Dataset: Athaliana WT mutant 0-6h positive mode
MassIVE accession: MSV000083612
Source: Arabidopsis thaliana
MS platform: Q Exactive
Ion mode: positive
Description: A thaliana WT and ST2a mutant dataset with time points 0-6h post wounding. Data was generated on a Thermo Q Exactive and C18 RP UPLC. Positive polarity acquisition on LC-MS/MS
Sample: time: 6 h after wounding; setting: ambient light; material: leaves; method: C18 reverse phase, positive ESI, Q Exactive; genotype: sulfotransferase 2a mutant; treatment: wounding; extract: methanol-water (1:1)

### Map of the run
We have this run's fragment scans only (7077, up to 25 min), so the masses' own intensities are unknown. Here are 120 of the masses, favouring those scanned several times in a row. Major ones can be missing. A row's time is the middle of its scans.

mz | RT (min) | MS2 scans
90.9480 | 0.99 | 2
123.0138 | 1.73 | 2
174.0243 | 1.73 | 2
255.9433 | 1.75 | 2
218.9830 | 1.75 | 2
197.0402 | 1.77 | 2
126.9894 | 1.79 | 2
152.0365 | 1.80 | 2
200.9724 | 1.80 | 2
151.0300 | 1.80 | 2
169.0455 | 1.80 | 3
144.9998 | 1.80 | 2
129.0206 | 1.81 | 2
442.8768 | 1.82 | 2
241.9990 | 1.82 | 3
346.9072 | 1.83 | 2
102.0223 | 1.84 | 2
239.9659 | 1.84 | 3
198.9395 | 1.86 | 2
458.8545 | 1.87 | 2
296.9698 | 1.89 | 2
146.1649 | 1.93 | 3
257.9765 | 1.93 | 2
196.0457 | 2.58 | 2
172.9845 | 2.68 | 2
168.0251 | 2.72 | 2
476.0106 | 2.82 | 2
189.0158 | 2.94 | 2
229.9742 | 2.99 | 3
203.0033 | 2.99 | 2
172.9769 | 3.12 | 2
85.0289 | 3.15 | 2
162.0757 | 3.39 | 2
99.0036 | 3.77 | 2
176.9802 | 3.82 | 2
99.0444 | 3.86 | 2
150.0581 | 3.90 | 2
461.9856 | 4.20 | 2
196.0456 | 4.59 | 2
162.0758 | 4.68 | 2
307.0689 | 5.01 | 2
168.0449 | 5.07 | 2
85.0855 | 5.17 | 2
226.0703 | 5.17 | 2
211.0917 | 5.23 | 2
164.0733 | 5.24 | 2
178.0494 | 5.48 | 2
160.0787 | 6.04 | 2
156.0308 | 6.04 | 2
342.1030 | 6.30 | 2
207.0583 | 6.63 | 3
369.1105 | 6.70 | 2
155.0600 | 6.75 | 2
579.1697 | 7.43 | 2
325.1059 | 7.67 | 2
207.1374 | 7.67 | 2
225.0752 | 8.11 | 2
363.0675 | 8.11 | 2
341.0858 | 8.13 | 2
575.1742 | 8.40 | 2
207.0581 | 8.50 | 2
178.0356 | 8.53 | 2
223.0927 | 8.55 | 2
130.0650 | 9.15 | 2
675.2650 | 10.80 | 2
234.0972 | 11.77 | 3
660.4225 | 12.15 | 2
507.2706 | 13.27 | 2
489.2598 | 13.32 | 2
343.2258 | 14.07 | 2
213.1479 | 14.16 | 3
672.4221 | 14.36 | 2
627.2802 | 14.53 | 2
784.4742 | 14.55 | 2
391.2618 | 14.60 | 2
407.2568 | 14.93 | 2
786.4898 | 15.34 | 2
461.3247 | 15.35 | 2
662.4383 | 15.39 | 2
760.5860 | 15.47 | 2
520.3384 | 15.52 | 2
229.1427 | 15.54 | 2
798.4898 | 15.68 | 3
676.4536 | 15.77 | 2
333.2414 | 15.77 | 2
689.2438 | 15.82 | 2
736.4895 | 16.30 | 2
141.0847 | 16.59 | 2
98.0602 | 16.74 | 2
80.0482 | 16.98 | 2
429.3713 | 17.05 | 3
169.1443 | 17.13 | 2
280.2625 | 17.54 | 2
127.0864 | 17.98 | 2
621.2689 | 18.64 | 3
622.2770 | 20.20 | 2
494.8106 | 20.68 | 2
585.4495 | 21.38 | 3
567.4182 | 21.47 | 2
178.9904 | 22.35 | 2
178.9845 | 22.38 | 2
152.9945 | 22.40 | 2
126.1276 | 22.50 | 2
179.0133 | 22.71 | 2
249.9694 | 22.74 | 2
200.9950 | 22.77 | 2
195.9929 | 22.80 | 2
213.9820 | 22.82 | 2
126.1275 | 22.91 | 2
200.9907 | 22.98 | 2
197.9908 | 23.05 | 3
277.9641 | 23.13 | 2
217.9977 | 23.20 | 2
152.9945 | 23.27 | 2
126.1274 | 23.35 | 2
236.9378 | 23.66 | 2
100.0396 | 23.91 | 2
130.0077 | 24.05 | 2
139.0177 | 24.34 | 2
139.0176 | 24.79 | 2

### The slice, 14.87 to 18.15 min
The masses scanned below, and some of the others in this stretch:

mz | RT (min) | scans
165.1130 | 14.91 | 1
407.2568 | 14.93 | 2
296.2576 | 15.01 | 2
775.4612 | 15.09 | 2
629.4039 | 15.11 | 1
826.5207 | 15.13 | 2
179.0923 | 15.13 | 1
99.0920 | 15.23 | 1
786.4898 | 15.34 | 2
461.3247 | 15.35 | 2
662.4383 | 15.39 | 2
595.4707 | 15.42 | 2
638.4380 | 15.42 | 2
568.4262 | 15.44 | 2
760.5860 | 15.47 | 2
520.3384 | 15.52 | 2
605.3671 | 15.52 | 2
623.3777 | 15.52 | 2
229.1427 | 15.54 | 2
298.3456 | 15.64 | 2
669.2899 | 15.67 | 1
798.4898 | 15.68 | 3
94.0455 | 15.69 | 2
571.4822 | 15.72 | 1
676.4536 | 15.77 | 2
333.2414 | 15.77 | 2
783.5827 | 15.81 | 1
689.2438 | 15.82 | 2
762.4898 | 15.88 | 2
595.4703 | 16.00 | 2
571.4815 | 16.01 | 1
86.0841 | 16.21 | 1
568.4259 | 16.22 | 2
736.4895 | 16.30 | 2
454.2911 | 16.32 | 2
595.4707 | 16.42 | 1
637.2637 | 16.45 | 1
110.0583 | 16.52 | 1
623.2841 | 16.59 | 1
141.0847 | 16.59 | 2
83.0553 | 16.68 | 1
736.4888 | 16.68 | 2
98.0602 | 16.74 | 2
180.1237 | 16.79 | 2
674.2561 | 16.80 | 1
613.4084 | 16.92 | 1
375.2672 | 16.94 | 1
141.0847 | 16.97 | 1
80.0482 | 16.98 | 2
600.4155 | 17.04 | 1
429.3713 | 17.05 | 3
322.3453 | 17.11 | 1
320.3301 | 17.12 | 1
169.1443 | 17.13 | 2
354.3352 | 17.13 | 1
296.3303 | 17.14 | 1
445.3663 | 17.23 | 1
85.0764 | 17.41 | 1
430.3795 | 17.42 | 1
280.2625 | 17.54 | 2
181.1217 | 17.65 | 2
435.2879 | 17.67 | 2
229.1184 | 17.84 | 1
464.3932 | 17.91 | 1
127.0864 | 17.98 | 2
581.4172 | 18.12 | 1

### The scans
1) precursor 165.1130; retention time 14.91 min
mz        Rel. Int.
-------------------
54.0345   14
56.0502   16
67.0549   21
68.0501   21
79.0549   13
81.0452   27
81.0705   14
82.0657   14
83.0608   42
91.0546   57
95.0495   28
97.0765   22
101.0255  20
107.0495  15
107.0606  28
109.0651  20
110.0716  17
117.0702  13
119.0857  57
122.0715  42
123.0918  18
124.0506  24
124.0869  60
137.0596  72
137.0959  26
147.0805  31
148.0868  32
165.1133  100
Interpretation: Best ion formula, uncertain: C8H13N4+.
Peaks: 54.0345 C3H4N+ (loss of C5H9N3) | 56.0502 C3H6N+ (loss of C5H7N3) | 67.0549 C5H7+ (loss of C3H6N4) | 68.0501 C4H6N+ (loss of C4H7N3) | 79.0549 C6H7+ (loss of C2H6N4) | 81.0452 C4H5N2+ (loss of C4H8N2) | 81.0705 C6H9+ (loss of C2H4N4) | 82.0657 C5H8N+ (loss of C3H5N3) | 83.0608 C4H7N2+ (loss of C4H6N2) | 97.0765 C5H9N2+ (loss of C3H4N2) | 107.0606 C6H7N2+ (loss of C2H6N2) | 110.0716 C5H8N3+ (loss of C3H5N) | 122.0715 C6H8N3+ (loss of C2H5N) | 123.0918 C7H11N2+ (loss of CH2N2) | 124.0869 C6H10N3+ (loss of C2H3N) | 137.0959 C7H11N3+• | 147.0805 C8H9N3+• | 148.0868 C8H10N3+ (loss of NH3) | 165.1133 C8H13N4+ (precursor)

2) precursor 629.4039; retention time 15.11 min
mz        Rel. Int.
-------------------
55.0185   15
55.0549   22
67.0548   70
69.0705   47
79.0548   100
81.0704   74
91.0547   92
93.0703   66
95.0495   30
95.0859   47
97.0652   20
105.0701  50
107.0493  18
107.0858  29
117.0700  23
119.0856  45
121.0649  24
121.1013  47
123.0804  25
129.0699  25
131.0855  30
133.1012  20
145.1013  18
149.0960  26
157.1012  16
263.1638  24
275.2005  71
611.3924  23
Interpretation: Ion C37H57O8+, likely [M+H]+ of C37H56O8; structure open.
Peaks: 55.0185 C3H3O+ | 55.0549 C4H7+ | 67.0548 C5H7+ | 69.0705 C5H9+ | 79.0548 C6H7+ | 81.0704 C6H9+ | 91.0547 C7H7+ | 93.0703 C7H9+ | 95.0495 C6H7O+ | 95.0859 C7H11+ | 97.0652 C6H9O+ | 105.0701 C8H9+ | 107.0493 C7H7O+ | 107.0858 C8H11+ | 117.0700 C9H9+ | 119.0856 C9H11+ | 121.0649 C8H9O+ | 121.1013 C9H13+ | 123.0804 C8H11O+ | 129.0699 C10H9+ | 131.0855 C10H11+ | 133.1012 C10H13+ | 145.1013 C11H13+ | 149.0960 C10H13O+ | 157.1012 C12H13+ | 263.1638 C16H23O3+ | 275.2005 C18H27O2+

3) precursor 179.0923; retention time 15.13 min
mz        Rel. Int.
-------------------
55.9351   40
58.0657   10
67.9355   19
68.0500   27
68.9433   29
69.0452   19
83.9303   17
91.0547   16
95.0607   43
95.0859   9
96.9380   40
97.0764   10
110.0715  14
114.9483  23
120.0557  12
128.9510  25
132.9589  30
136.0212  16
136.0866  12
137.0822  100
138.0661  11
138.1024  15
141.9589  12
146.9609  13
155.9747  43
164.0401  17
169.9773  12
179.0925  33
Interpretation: Best ion formula, uncertain: C8H11N4O+.

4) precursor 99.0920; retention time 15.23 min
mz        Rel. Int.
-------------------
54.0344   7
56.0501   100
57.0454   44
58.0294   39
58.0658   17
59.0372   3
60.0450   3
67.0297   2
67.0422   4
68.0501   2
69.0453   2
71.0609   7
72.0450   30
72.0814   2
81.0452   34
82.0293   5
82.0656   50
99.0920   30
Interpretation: Ion formula C5H11N2+; adduct and structure open.
Peaks: 54.0344 C3H4N+ (loss of C2H7N) | 56.0501 C3H6N+ (loss of C2H5N) | 57.0454 C2H5N2+ (loss of C3H6) | 58.0658 C3H8N+ (loss of C2H3N) | 71.0609 C3H7N2+ (loss of C2H4) | 82.0656 C5H8N+ (loss of NH3) | 99.0920 C5H11N2+ (precursor)

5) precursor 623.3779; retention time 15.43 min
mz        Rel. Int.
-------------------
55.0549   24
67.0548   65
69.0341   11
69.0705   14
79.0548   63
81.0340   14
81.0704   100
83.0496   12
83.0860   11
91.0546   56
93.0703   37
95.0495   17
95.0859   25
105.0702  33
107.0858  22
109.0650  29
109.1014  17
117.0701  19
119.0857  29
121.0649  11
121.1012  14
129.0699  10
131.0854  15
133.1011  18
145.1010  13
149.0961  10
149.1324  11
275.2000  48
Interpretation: Best ion formula, uncertain: C34H55O10+.
Peaks: 55.0549 C4H7+ | 67.0548 C5H7+ | 69.0341 C4H5O+ | 69.0705 C5H9+ | 79.0548 C6H7+ | 81.0340 C5H5O+ | 81.0704 C6H9+ | 83.0496 C5H7O+ | 83.0860 C6H11+ | 91.0546 C7H7+ | 93.0703 C7H9+ | 95.0495 C6H7O+ | 95.0859 C7H11+ | 105.0702 C8H9+ | 107.0858 C8H11+ | 109.0650 C7H9O+ | 109.1014 C8H13+ | 117.0701 C9H9+ | 119.0857 C9H11+ | 121.0649 C8H9O+ | 121.1012 C9H13+ | 129.0699 C10H9+ | 131.0854 C10H11+ | 133.1011 C10H13+ | 145.1010 C11H13+ | 149.0961 C10H13O+ | 149.1324 C11H17+ | 275.2000 C18H27O2+

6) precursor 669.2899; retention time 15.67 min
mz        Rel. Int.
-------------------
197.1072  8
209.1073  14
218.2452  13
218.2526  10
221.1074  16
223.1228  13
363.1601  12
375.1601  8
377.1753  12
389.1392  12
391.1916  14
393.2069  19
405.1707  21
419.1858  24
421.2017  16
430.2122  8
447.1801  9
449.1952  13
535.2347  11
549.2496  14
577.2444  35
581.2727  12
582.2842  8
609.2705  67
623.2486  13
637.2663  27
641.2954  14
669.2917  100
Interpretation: Ion C37H41N4O8+, likely [M+H]+ of C37H40N4O8; structure open.
Peaks: 197.1072 C13H13N2+ | 209.1073 C14H13N2+ | 221.1074 C15H13N2+ | 223.1228 C15H15N2+ | 430.2122 C26H28N3O3+ | 577.2444 C34H33N4O5+ (loss of C3H8O3) | 609.2705 C35H37N4O6+ (loss of C2H4O2) | 637.2663 C36H37N4O7+ (loss of CH4O) | 669.2917 C37H41N4O8+ (precursor)

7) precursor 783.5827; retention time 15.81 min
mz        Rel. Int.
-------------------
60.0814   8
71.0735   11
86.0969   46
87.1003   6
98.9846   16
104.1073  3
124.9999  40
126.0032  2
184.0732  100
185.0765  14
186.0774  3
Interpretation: Low-mass fragments fit 86.0969 C5H12N+, 60.0814 C3H10N+.

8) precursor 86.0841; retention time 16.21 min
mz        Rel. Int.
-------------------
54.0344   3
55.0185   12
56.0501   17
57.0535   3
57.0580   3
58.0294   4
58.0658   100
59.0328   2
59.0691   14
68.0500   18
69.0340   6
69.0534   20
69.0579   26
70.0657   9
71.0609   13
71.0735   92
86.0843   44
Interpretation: Mass differences fit NH3 to 69.0579. Low-mass fragments fit 71.0609 C3H7N2+, 70.0657 C4H8N+, 58.0658 C3H8N+, 56.0501 C3H6N+.

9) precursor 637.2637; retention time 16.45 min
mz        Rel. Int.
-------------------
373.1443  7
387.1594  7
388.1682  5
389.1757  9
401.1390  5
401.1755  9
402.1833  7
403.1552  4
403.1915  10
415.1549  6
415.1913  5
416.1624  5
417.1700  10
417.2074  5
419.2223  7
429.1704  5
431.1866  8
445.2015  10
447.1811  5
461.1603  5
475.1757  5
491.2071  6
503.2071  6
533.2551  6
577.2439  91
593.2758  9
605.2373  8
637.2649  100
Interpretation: Ion C36H37N4O7+, likely [M+H]+ of C36H36N4O7; structure open. Likely class: Tetrapyrroles and derivatives.
Peaks: 387.1594 C25H23O4+ | 402.1833 C24H24N3O3+ | 416.1624 C24H22N3O4+ | 417.1700 C26H25O5+ | 577.2439 C34H33N4O5+ (loss of C2H4O2) | 593.2758 C35H37N4O5+ (loss of CO2) | 637.2649 C36H37N4O7+ (precursor)

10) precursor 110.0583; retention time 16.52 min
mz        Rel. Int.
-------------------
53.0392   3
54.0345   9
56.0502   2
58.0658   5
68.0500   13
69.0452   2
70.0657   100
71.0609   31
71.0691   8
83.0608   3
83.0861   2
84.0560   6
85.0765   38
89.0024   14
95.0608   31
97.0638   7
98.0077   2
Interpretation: Low-mass fragments fit 70.0657 C4H8N+, 68.0500 C4H6N+, 58.0658 C3H8N+, 54.0345 C3H4N+.

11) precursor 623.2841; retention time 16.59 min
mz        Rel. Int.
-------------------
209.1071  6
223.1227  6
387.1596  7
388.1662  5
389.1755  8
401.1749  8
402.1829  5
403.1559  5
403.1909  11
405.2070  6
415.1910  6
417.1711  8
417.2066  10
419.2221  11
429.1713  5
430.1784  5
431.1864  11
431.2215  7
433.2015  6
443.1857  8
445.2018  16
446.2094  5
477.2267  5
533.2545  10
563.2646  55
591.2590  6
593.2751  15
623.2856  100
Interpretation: Ion C36H39N4O6+, likely [M+H]+ of C36H38N4O6; structure open. Likely class: Tetrapyrroles and derivatives.
Candidates for C36H38N4O6 [M+H]+, with the chance of each: COC(=O)CCC1=C(C)c2cc3[nH]c(cc4nc(cc5[nH]c(cc1n2)c(CCC(=O)OC)c5C)C(C1CO1)=C4C)c(C1CO1)c3C: 0.20 | other: 0.80
Peaks: 209.1071 C14H13N2+ | 223.1227 C15H15N2+ | 388.1662 C23H22N3O3+ | 401.1749 C26H25O4+ | 402.1829 C24H24N3O3+ | 419.2221 C27H31O4+ | 430.1784 C25H24N3O4+ (loss of C11H15NO2) | 446.2094 C26H28N3O4+ (loss of C10H11NO2) | 533.2545 C33H33N4O3+ (loss of C3H6O3) | 563.2646 C34H35N4O4+ (loss of C2H4O2) | 591.2590 C35H35N4O5+ (loss of CH4O) | 593.2751 C35H37N4O5+ (loss of CH2O) | 623.2856 C36H39N4O6+ (precursor)

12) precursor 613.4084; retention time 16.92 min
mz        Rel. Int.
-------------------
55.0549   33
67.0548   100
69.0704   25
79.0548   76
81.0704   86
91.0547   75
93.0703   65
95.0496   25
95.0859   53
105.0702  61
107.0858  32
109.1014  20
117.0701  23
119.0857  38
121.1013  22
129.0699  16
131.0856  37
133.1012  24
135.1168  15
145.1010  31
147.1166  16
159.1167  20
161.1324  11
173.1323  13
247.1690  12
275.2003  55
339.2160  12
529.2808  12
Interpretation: Formula only (level 4): C37H56O7, [M+H]+.
Peaks: 55.0549 C4H7+ | 67.0548 C5H7+ | 69.0704 C5H9+ | 79.0548 C6H7+ | 81.0704 C6H9+ | 91.0547 C7H7+ | 93.0703 C7H9+ | 95.0496 C6H7O+ | 95.0859 C7H11+ | 105.0702 C8H9+ | 107.0858 C8H11+ | 109.1014 C8H13+ | 117.0701 C9H9+ | 119.0857 C9H11+ | 121.1013 C9H13+ | 129.0699 C10H9+ | 131.0856 C10H11+ | 133.1012 C10H13+ | 135.1168 C10H15+ | 145.1010 C11H13+ | 147.1166 C11H15+ | 159.1167 C12H15+ | 161.1324 C12H17+ | 173.1323 C13H17+ | 247.1690 C16H23O2+ | 275.2003 C18H27O2+ | 339.2160 C19H31O5+

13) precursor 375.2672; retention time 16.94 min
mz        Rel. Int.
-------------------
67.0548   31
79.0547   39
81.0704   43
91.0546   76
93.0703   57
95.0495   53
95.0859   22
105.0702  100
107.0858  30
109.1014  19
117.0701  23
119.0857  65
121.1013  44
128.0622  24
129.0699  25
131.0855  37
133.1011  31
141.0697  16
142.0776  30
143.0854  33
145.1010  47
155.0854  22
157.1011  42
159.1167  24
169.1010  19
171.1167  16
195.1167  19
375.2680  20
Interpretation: Best ion formula, uncertain: C27H35O+.
Peaks: 67.0548 C5H7+ | 79.0547 C6H7+ | 81.0704 C6H9+ | 91.0546 C7H7+ | 93.0703 C7H9+ | 95.0495 C6H7O+ | 95.0859 C7H11+ | 105.0702 C8H9+ | 107.0858 C8H11+ | 109.1014 C8H13+ | 117.0701 C9H9+ | 119.0857 C9H11+ | 121.1013 C9H13+ | 128.0622 C10H8+• | 129.0699 C10H9+ | 131.0855 C10H11+ | 133.1011 C10H13+ | 141.0697 C11H9+ | 142.0776 C11H10+• | 143.0854 C11H11+ | 145.1010 C11H13+ | 155.0854 C12H11+ | 157.1011 C12H13+ | 159.1167 C12H15+ | 169.1010 C13H13+ | 171.1167 C13H15+ | 195.1167 C15H15+ (loss of C12H20O) | 375.2680 C27H35O+ (precursor)

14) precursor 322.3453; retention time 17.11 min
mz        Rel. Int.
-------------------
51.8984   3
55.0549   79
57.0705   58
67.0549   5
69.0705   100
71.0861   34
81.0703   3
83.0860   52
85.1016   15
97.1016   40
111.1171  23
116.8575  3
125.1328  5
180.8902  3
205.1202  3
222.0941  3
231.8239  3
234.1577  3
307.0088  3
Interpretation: Ion formula C22H44N+; adduct and structure open.
Peaks: 55.0549 C4H7+ | 57.0705 C4H9+ | 67.0549 C5H7+ | 69.0705 C5H9+ | 71.0861 C5H11+ | 83.0860 C6H11+ | 85.1016 C6H13+ | 97.1016 C7H13+ | 111.1171 C8H15+ | 125.1328 C9H17+ (loss of C13H27N)

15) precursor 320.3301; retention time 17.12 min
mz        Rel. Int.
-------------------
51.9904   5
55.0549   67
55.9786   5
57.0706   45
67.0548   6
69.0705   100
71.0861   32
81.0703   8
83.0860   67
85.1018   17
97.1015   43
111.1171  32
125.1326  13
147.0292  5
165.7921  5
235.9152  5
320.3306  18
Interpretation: Ion formula C22H42N+; adduct and structure open.
Peaks: 55.0549 C4H7+ | 57.0706 C4H9+ | 67.0548 C5H7+ | 69.0705 C5H9+ | 71.0861 C5H11+ | 81.0703 C6H9+ | 83.0860 C6H11+ | 85.1018 C6H13+ | 97.1015 C7H13+ | 111.1171 C8H15+ | 125.1326 C9H17+ (loss of C13H25N) | 320.3306 C22H42N+ (precursor)

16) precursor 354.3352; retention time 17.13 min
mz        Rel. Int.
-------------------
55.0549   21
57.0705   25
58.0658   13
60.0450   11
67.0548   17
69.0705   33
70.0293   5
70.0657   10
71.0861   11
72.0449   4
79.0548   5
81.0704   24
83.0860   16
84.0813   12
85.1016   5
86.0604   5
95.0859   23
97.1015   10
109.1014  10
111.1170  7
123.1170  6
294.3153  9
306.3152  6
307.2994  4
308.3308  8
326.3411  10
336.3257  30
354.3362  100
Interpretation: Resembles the [M+H]+ spectrum of SPB 17:1;O2 (m/z 286.2741); the precursor differs by +C5H8. Likely C22H43NO2, observed as [M+H]+. The scaffold is a hypothesis.
Peaks: 55.0549 C4H7+ | 57.0705 C4H9+ | 60.0450 C2H6NO+ | 67.0548 C5H7+ | 69.0705 C5H9+ | 70.0657 C4H8N+ | 71.0861 C5H11+ | 72.0449 C3H6NO+ | 79.0548 C6H7+ | 81.0704 C6H9+ | 83.0860 C6H11+ | 84.0813 C5H10N+ | 85.1016 C6H13+ | 86.0604 C4H8NO+ | 95.0859 C7H11+ | 97.1015 C7H13+ | 109.1014 C8H13+ | 111.1170 C8H15+ | 123.1170 C9H15+ | 306.3152 C21H40N+ (loss of CH4O2) | 336.3257 C22H42NO+ (loss of H2O) | 354.3362 C22H44NO2+ (precursor)

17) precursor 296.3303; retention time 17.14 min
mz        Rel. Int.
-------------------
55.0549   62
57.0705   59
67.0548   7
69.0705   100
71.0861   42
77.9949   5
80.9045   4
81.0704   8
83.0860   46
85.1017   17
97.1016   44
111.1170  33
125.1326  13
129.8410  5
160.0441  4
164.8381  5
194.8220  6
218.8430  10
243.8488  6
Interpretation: Ion formula C20H42N+; adduct and structure open.
Peaks: 55.0549 C4H7+ | 57.0705 C4H9+ | 67.0548 C5H7+ | 69.0705 C5H9+ | 71.0861 C5H11+ | 81.0704 C6H9+ | 83.0860 C6H11+ | 85.1017 C6H13+ | 97.1016 C7H13+ (loss of C13H29N) | 111.1170 C8H15+ (loss of C12H27N) | 125.1326 C9H17+ (loss of C11H25N)

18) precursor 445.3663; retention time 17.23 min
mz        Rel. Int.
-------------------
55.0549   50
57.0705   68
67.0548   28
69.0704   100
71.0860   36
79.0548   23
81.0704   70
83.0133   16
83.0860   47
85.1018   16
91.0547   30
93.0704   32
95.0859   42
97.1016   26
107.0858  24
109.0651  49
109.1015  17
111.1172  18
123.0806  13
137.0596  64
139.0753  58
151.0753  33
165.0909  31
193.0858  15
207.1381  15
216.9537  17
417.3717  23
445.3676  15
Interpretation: Ion formula C29H49O3+; adduct and structure open.
Candidates for C29H48O3 [M+H]+, with the chance of each: CC(=CC(=O)c1c(C)c(O)c(C)c(C)c1O)CCCC(C)CCCC(C)CCCC(C)C: 0.06 | CC(=CCC1=C(C)C(=O)C2(C)OC2(C)C1=O)CCCC(C)CCCC(C)CCCC(C)C: 0.03 | Cc1c(C)c2c(c(C=O)c1O)CCC(C)(CCCC(C)CCCC(C)CCCC(C)C)O2: 0.03 | Cc1cc2c(c(C)c1O)C(=O)CC(C)(CCCC(C)CCCC(C)CCCCC(C)C)O2 (in silico): 0.03 | other: 0.85
Peaks: 55.0549 C4H7+ | 57.0705 C4H9+ | 67.0548 C5H7+ | 69.0704 C5H9+ | 71.0860 C5H11+ | 79.0548 C6H7+ | 81.0704 C6H9+ | 83.0133 C4H3O2+ | 83.0860 C6H11+ | 85.1018 C6H13+ | 91.0547 C7H7+ | 93.0704 C7H9+ | 95.0859 C7H11+ | 97.1016 C7H13+ | 107.0858 C8H11+ | 109.0651 C7H9O+ | 109.1015 C8H13+ | 111.1172 C8H15+ | 123.0806 C8H11O+ | 137.0596 C8H9O2+ | 139.0753 C8H11O2+ | 151.0753 C9H11O2+ | 165.0909 C10H13O2+ | 193.0858 C11H13O3+ | 207.1381 C13H19O2+ | 445.3676 C29H49O3+ (precursor)

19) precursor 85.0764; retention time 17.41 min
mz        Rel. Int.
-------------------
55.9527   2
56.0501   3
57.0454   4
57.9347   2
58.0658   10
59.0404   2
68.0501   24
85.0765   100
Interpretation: Ion formula C4H9N2+; adduct and structure open.
Candidates for C4H8N2 [M+H]+, with the chance of each: 4-aminobutanenitrile, N#CCCCN: 0.11 | 2-methylpropane-1,3-diimine, CC(C=N)C=N: 0.04 | other: 0.85
Peaks: 56.0501 C3H6N+ (loss of CH3N) | 57.0454 C2H5N2+ (loss of C2H4) | 58.0658 C3H8N+ (loss of HCN) | 68.0501 C4H6N+ (loss of NH3) | 85.0765 C4H9N2+ (precursor)

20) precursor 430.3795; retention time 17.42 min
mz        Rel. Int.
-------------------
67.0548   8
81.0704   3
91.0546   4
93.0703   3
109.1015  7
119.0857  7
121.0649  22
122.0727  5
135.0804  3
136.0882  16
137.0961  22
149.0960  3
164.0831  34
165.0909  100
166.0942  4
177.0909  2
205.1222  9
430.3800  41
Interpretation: Low-mass fragments fit 119.0857 C9H11+, 109.1015 C8H13+, 67.0548 C5H7+. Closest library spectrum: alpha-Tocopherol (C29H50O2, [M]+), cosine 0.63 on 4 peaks; too weak to name it.

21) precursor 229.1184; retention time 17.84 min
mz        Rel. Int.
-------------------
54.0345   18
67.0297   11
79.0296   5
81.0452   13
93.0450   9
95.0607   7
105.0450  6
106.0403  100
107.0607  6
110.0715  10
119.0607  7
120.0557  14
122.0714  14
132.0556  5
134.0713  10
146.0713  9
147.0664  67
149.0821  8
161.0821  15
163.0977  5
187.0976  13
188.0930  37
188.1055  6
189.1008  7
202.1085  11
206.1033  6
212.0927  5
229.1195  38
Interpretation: Best ion formula, uncertain: C11H13N6+. Another ion of the same compound would help confirm this.
Peaks: 54.0345 C3H4N+ (loss of C8H9N5) | 67.0297 C3H3N2+ (loss of C8H10N4) | 79.0296 C4H3N2+ (loss of C7H10N4) | 81.0452 C4H5N2+ (loss of C7H8N4) | 93.0450 C5H5N2+ (loss of C6H8N4) | 95.0607 C5H7N2+ (loss of C6H6N4) | 105.0450 C6H5N2+ (loss of C5H8N4) | 106.0403 C5H4N3+ (loss of C6H9N3) | 107.0607 C6H7N2+ (loss of C5H6N4) | 110.0715 C5H8N3+ (loss of C6H5N3) | 119.0607 C7H7N2+ (loss of C4H6N4) | 120.0557 C6H6N3+ (loss of C5H7N3) | 122.0714 C6H8N3+ (loss of C5H5N3) | 132.0556 C7H6N3+ (loss of C4H7N3) | 134.0713 C7H8N3+ (loss of C4H5N3) | 146.0713 C8H8N3+ (loss of C3H5N3) | 147.0664 C7H7N4+ (loss of C4H6N2) | 149.0821 C7H9N4+ (loss of C4H4N2) | 161.0821 C8H9N4+ (loss of C3H4N2) | 163.0977 C8H11N4+ (loss of C3H2N2) | 187.0976 C10H11N4+ (loss of CH2N2) | 188.0930 C9H10N5+ (loss of C2H3N) | 202.1085 C10H12N5+ (loss of HCN) | 212.0927 C11H10N5+ (loss of NH3) | 229.1195 C11H13N6+ (precursor)

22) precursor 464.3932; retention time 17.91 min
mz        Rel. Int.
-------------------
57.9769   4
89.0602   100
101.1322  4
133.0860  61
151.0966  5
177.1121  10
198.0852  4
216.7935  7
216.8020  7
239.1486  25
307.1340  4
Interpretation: Ion formula C25H54NO6+; adduct and structure open.
Candidates, with the chance of each: OCCOCCOCCOCCOCCOC1CCCCCCCCCCCCCC1 as [M+NH4]+ (in silico): 0.06 | CCCCCCCCCCCCCOCCOCCOCCOCCOCCOCCN as [M+H]+: 0.04 | CCCCCCCCCCCCCC1COCCOCCOCCOCCOCCO1 as [M+NH4]+ (in silico): 0.03 | other: 0.87
Peaks: 101.1322 C7H17+ | 151.0966 C6H15O4+ | 239.1486 C10H23O6+

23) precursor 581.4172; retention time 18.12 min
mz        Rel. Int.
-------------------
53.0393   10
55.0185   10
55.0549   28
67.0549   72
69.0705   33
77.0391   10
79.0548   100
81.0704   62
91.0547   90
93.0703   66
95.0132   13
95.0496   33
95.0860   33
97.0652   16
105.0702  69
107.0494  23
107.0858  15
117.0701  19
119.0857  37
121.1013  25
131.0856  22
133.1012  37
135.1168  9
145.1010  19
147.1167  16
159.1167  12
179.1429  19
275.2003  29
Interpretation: C37H57O5+ fits the precursor's mass; [M+H]+ of C37H56O5. Structure not assigned.
Peaks: 53.0393 C4H5+ | 55.0185 C3H3O+ | 55.0549 C4H7+ | 67.0549 C5H7+ | 69.0705 C5H9+ | 77.0391 C6H5+ | 79.0548 C6H7+ | 81.0704 C6H9+ | 91.0547 C7H7+ | 93.0703 C7H9+ | 95.0132 C5H3O2+ | 95.0496 C6H7O+ | 95.0860 C7H11+ | 97.0652 C6H9O+ | 105.0702 C8H9+ | 107.0494 C7H7O+ | 107.0858 C8H11+ | 117.0701 C9H9+ | 119.0857 C9H11+ | 121.1013 C9H13+ | 131.0856 C10H11+ | 133.1012 C10H13+ | 135.1168 C10H15+ | 145.1010 C11H13+ | 147.1167 C11H15+ | 159.1167 C12H15+ | 179.1429 C12H19O+ | 275.2003 C18H27O2+

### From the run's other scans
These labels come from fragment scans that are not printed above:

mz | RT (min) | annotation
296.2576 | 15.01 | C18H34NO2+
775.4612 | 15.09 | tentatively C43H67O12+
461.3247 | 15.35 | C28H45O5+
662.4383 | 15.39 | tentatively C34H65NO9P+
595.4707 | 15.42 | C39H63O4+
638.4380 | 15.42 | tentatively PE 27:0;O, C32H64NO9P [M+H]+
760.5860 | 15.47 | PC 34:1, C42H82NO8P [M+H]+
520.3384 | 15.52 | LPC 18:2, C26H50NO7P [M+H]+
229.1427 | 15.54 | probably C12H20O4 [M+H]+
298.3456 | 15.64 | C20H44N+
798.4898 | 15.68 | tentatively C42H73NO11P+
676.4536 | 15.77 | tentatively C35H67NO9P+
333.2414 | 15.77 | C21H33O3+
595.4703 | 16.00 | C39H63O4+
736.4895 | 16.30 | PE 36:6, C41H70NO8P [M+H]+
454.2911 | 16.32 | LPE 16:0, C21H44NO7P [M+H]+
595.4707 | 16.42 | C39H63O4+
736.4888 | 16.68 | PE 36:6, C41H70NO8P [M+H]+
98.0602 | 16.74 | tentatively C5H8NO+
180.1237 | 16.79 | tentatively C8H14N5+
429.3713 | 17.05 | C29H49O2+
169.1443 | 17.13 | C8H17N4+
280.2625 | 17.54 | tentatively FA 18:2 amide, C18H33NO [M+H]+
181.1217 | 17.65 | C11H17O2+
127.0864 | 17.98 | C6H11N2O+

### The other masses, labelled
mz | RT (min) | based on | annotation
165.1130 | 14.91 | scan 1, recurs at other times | tentatively C8H13N4+ (perhaps background, or a peak's tail)
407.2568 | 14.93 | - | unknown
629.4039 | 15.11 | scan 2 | probably C37H56O8 [M+H]+
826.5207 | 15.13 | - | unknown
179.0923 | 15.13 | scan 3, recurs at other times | tentatively C8H11N4O+ (perhaps background, or a peak's tail)
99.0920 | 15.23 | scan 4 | C5H11N2+
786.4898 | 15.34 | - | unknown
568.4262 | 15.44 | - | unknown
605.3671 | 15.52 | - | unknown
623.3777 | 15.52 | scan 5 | tentatively C34H55O10+
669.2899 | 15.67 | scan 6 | probably C37H40N4O8 [M+H]+
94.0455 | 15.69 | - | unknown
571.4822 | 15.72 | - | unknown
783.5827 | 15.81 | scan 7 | unknown
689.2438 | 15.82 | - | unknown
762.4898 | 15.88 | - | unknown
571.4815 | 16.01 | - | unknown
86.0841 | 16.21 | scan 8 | unknown
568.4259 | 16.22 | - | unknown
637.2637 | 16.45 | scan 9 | probably C36H36N4O7 [M+H]+
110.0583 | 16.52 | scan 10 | unknown
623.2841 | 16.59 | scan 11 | probably C36H38N4O6 [M+H]+
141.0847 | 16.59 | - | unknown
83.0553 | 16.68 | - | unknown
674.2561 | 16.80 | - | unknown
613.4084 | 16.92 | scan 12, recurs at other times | probably C37H56O7 [M+H]+ (perhaps background, or a peak's tail)
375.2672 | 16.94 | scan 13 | tentatively C27H35O+
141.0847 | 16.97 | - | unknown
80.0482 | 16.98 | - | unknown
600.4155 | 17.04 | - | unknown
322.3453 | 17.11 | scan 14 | C22H44N+
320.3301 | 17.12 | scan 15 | C22H42N+
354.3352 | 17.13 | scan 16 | probably C22H43NO2 [M+H]+
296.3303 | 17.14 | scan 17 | C20H42N+
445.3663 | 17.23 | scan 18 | C29H49O3+
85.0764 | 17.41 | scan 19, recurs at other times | C4H9N2+ (perhaps background, or a peak's tail)
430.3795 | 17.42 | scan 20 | unknown
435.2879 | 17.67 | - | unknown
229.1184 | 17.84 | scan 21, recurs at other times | tentatively C11H13N6+ (perhaps background, or a peak's tail)
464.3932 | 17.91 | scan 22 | C25H54NO6+
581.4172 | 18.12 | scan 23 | probably C37H56O5 [M+H]+